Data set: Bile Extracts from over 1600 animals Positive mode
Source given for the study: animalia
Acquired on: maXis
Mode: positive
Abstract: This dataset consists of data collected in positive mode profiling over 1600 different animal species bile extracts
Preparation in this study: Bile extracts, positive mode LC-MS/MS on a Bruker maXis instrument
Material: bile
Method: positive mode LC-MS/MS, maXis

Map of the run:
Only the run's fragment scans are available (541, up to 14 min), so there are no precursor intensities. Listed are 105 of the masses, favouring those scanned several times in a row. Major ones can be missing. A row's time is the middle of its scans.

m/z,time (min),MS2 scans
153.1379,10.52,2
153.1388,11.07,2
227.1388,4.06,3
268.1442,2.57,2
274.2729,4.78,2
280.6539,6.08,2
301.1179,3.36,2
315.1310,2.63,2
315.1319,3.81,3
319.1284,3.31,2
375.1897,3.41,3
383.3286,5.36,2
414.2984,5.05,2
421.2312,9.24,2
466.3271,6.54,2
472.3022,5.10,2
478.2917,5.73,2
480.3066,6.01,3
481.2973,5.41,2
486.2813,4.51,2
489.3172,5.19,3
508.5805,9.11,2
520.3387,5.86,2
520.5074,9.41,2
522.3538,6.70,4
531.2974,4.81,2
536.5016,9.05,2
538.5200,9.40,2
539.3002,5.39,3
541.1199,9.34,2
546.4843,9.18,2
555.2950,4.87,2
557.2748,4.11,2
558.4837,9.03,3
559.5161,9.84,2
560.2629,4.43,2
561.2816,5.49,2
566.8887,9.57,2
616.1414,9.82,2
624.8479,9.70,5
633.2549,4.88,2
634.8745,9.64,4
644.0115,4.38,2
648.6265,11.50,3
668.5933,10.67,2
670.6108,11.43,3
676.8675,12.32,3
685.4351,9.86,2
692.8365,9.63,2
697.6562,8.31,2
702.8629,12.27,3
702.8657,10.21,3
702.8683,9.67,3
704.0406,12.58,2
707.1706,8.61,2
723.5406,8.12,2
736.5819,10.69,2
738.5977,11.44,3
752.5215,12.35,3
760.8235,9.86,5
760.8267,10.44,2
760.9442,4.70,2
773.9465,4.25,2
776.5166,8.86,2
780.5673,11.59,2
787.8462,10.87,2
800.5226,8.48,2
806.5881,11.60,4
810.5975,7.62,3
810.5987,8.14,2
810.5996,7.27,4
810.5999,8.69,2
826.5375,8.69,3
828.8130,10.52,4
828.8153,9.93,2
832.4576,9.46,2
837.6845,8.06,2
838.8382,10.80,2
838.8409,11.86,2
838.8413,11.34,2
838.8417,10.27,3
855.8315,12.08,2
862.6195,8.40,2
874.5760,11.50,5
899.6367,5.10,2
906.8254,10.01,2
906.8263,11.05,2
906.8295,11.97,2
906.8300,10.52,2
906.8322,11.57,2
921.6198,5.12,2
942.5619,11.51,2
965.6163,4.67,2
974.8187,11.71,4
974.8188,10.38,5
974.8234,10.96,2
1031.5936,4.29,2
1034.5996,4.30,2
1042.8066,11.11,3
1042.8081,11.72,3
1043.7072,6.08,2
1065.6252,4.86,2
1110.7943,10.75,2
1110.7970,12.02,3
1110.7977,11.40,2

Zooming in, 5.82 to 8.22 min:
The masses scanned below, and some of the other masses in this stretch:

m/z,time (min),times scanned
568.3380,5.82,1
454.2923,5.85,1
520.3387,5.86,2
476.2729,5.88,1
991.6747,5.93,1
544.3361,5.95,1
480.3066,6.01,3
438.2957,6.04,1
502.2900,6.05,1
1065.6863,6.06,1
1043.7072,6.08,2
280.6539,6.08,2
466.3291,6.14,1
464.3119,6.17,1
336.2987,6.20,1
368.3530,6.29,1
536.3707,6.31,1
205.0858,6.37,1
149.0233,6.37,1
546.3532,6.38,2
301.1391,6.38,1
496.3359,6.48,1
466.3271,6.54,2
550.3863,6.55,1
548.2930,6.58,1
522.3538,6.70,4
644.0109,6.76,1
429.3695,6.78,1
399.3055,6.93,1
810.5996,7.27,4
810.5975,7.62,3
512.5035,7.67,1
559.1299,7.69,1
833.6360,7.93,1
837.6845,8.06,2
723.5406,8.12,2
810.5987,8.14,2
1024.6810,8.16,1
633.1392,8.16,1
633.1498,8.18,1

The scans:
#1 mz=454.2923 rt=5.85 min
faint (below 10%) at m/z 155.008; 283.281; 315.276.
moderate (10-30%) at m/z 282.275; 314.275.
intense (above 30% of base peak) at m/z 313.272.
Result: [M+H]+ of LPE 16:0, C21H44NO7P (rule-based lipid annotation). The spectrum gives chain length, not branching or attachment site.
Annotated peaks:
- 313.272 C19H37O3+

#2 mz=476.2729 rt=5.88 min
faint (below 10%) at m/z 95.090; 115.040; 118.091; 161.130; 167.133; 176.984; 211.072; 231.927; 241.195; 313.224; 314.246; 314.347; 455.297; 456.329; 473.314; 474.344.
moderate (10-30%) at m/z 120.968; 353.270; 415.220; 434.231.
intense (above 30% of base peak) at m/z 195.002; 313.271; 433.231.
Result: Elutes with scan 1, and the two masses fit one molecule, C21H44NO7P, as [M+H]+ there and [M+Na]+ here. A weak lead: LPE 16:0, C21H44NO7P, [M+Na]+. (p = 0.58).
Annotated peaks:
- 434.231 C18H38NNaO7P+
- 433.231 C19H39NaO7P+
- 415.220 C19H37NaO6P+
- 241.195 C18H25+
- 195.002 C3H9NaO6P+
- 120.968 C2H2O4P+
- 115.040 C5H7O3+

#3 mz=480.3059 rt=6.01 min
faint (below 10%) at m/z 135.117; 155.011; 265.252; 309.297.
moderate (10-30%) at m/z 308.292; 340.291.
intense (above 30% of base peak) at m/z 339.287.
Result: Lipid: LPE 18:1 (C23H46NO7P, [M+H]+).
Annotated peaks:
- 339.287 C21H39O3+
- 308.292 C20H38NO+
- 265.252 C18H33O+
- 155.011 C3H8O5P+
- 135.117 C10H15+

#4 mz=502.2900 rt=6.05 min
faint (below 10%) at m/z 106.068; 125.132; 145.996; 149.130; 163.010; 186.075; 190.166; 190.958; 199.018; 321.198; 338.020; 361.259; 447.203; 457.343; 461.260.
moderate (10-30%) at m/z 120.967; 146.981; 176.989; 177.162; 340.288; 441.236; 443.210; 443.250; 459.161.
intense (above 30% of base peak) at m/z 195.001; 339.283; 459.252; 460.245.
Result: Comes out with scan 3, and the two masses fit one molecule, C23H46NO7P, as [M+H]+ there and [M+Na]+ here. Probably LPE 18:1, C23H46NO7P, as [M+Na]+. (p = 0.84).
Annotated peaks:
- 460.245 C20H40NNaO7P+
- 459.252 C21H41NaO7P+
- 443.250 C21H41NaO6P+
- 441.236 C21H39NaO6P+
- 146.981 C2H5NaO4P+
- 125.132 C9H17+
- 120.967 C2H2O4P+

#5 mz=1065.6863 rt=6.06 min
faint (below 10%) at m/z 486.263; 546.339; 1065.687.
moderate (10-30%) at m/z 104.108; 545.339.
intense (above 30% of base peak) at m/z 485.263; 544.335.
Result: Ion formula C52H104N2NaO14P2+; adduct and structure open. Much of the strong signal is not assigned to this ion.

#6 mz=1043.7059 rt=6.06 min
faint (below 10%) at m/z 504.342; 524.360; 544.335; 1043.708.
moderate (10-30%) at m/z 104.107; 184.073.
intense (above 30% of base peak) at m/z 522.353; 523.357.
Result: Ion formula C52H105N2O14P2+; adduct and structure open. Much of the strong signal is not assigned to this ion.

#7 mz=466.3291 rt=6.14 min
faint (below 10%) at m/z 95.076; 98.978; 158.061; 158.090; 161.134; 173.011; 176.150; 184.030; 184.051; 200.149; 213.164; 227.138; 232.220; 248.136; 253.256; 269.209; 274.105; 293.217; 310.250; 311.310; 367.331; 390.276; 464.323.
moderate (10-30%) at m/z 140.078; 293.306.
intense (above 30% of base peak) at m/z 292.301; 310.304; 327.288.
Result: A weak lead: LPE O-18:1, C23H48NO6P, [M+H]+. A better scan would help confirm this. (p = 0.56).
Annotated peaks:
- 390.276 C20H41NO4P+
- 327.288 C20H39O3+
- 310.250 C15H37NO3P+
- 292.301 C20H38N+
- 269.209 C16H29O3+
- 213.164 C16H21+
- 161.134 C12H17+
- 158.061 C10H8NO+

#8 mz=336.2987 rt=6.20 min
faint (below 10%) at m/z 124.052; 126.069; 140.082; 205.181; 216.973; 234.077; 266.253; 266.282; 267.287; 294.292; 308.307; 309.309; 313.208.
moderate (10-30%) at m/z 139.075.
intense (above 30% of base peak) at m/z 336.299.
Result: Best ion formula, uncertain: C20H38N3O+. A better scan would help confirm this. (p = 0.72).
Annotated peaks:
- 336.299 C20H38N3O+ precursor
- 308.307 C19H38N3+
- 294.292 C18H36N3+
- 266.282 C18H36N+
- 140.082 C6H10N3O+
- 124.052 C5H6N3O+

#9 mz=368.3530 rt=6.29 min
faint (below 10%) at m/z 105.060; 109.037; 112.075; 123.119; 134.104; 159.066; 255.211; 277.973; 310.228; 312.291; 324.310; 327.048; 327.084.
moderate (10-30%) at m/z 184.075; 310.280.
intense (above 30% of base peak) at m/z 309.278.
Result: Likely formula C23H46NO2 ([M]+, ion C23H46NO2+). (p = 0.79).
Annotated peaks:
- 312.291 C19H38NO2+
- 309.278 C20H37O2+
- 112.075 C6H10NO+

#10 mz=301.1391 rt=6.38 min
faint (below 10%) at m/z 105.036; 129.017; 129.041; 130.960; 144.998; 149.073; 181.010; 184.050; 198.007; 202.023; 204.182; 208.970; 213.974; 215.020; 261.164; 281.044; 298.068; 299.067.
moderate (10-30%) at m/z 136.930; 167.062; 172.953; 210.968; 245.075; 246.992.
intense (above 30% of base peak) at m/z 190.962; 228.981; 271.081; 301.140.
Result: Best ion formula, uncertain: C16H22NaO4+. A better scan would help confirm this. Much of the strong signal is not assigned to this ion.

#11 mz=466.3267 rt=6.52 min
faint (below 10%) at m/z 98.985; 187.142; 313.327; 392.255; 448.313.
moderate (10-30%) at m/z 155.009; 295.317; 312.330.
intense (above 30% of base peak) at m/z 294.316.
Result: Ion formula C23H49NO6P+; adduct and structure open. A better scan would help confirm this. (p = 0.95).
Annotated peaks:
- 392.255 C19H39NO5P+
- 294.316 C20H40N+
- 98.985 H4O4P+

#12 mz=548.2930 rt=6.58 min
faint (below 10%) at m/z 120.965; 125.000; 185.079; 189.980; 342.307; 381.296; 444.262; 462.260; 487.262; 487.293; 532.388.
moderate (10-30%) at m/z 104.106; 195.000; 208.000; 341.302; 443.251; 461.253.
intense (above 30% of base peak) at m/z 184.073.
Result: Best ion formula, uncertain: C24H48NNaO9P+. (p = 0.58).
Annotated peaks:
- 443.251 C21H41NaO6P+
- 381.296 C21H42NaO4+
- 104.106 C5H14NO+

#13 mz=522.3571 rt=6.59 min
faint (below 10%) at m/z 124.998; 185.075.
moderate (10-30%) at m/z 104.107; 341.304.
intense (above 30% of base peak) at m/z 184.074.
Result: lysophosphatidylcholine; LPC 18:1; C26H52NO7P; [M+H]+. The chain is known only by its carbons and double bonds.
Annotated peaks:
- 341.304 C21H41O3+
- 184.074 C5H15NO4P+
- 104.107 C5H14NO+

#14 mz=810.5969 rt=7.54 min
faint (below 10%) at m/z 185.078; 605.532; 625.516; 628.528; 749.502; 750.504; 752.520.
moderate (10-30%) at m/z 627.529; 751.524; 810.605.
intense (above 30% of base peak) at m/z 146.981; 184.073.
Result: Likely formula C46H84NO8P ([M+H]+, ion C46H85NO8P+). (p = 0.94). Likely class: Glycerophospholipids.
Annotated peaks:
- 810.605 C46H85NO8P+ precursor
- 752.520 C42H75NO8P+
- 751.524 C43H76O8P+
- 628.528 C40H70NO4+
- 184.073 C5H15NO4P+

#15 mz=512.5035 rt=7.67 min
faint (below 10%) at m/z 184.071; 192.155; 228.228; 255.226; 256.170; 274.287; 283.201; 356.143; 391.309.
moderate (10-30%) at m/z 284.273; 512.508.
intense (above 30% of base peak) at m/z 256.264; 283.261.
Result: Ion formula C32H66NO3+; adduct and structure open. (p = 0.98).
Annotated peaks:
- 512.508 C32H66NO3+ precursor
- 283.261 C18H35O2+
- 256.264 C16H34NO+

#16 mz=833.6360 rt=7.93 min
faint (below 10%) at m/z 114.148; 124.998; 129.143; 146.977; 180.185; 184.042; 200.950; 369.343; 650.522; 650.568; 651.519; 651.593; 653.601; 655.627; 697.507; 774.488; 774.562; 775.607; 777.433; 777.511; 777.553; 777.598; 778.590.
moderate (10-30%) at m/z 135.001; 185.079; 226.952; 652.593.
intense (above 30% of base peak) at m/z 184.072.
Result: Best ion formula, uncertain: C45H90N2O9P+. (p = 0.54).
Annotated peaks:
- 778.590 C42H85NO9P+
- 777.598 C43H86O9P+
- 774.562 C42H81NO9P+
- 697.507 C35H74N2O9P+
- 184.072 C5H15NO4P+
- 124.998 C4HN2O3+

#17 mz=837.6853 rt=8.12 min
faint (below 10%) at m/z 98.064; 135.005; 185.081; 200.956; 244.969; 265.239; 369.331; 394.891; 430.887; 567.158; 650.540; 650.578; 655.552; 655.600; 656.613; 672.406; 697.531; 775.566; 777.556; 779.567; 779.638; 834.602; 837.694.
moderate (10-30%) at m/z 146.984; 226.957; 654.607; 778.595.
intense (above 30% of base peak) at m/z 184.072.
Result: Best ion formula, uncertain: C49H94N2O6P+. A better scan would help confirm this.

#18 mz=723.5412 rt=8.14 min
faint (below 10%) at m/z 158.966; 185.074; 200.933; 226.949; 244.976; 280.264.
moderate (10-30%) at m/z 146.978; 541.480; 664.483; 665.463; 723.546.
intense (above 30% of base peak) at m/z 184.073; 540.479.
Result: Best ion formula, uncertain: C39H77N2NaO6P+. (p = 0.81).
Annotated peaks:
- 723.546 C39H77N2NaO6P+ precursor
- 665.463 C35H67N2NaO6P+
- 280.264 C18H34NO+

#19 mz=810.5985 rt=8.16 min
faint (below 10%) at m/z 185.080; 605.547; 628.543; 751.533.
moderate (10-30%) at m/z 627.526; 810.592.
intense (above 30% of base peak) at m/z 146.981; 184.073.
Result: A weak lead: PC 38:4, C46H84NO8P, [M+H]+. A better scan would help confirm this. (p = 0.66).
Annotated peaks:
- 810.592 C46H85NO8P+ precursor
- 751.533 C43H76O8P+
- 185.080 C9H13O4+
- 184.073 C5H15NO4P+

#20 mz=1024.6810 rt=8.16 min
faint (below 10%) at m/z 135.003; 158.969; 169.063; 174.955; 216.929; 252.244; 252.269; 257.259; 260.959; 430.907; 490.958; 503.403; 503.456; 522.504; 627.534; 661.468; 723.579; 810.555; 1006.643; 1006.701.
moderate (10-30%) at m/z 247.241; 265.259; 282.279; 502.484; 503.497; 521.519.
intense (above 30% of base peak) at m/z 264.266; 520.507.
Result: Best ion formula, uncertain: C52H98NO18+. Much of the strong signal is not assigned to this ion.

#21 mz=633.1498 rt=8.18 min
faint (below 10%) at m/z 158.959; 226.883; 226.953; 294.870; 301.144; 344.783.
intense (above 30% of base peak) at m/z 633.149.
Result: Likely siloxane background ion. A better scan would help confirm this. (p = 0.93)

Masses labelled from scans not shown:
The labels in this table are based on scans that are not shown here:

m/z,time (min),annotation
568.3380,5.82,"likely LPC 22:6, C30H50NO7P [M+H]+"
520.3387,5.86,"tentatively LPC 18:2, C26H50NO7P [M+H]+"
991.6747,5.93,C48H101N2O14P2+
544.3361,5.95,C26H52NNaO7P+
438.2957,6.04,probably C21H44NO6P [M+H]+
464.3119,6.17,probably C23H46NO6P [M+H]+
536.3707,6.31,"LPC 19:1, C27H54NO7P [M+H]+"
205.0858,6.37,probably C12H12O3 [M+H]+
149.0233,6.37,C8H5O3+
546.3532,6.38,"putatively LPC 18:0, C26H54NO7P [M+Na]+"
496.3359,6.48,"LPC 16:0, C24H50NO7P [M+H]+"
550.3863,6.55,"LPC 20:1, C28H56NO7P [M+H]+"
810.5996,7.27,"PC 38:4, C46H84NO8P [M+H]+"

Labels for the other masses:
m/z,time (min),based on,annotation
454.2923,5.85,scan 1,"LPE 16:0, C21H44NO7P [M+H]+"
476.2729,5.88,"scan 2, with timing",probably [M+Na]+ of the molecule that gives 454.2923 (LPE 16:0)
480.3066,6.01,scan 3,"LPE 18:1, C23H46NO7P [M+H]+"
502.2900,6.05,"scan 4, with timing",probably [M+Na]+ of the molecule that gives 480.3066 (LPE 18:1)
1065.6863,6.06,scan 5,probably C52H104N2NaO14P2+ (the spectrum may be mixed)
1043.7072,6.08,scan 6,probably C52H105N2O14P2+ (the spectrum may be mixed)
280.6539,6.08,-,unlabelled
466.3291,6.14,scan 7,"tentatively LPE O-18:1, C23H48NO6P [M+H]+"
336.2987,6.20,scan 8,tentatively C20H38N3O+
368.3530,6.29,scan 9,probably C23H46NO2 [M]+
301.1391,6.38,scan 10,tentatively C16H22NaO4+ (the spectrum may be mixed)
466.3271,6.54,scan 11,probably C23H49NO6P+
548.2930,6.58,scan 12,tentatively C24H48NNaO9P+
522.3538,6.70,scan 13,"LPC 18:1, C26H52NO7P [M+H]+"
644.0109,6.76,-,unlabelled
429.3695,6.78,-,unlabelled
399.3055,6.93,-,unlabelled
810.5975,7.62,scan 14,probably C46H84NO8P [M+H]+
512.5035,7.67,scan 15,C32H66NO3+
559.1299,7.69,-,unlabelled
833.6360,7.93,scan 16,tentatively C45H90N2O9P+
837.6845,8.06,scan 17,tentatively C49H94N2O6P+
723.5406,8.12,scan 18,tentatively C39H77N2NaO6P+
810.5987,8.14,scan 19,"tentatively PC 38:4, C46H84NO8P [M+H]+"
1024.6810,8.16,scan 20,tentatively C52H98NO18+ (the spectrum may be mixed)
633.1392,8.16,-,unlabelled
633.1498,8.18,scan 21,probably a siloxane background ion

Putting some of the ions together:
- At 5.85 min, 2 masses probably come from one molecule, LPE 16:0 (C21H44NO7P): 454.2923 [M+H]+ and 476.2729 [M+Na]+.
- At 6.01 min, 2 masses probably come from one molecule, LPE 18:1 (C23H46NO7P): 480.3066 [M+H]+ and 502.2900 [M+Na]+.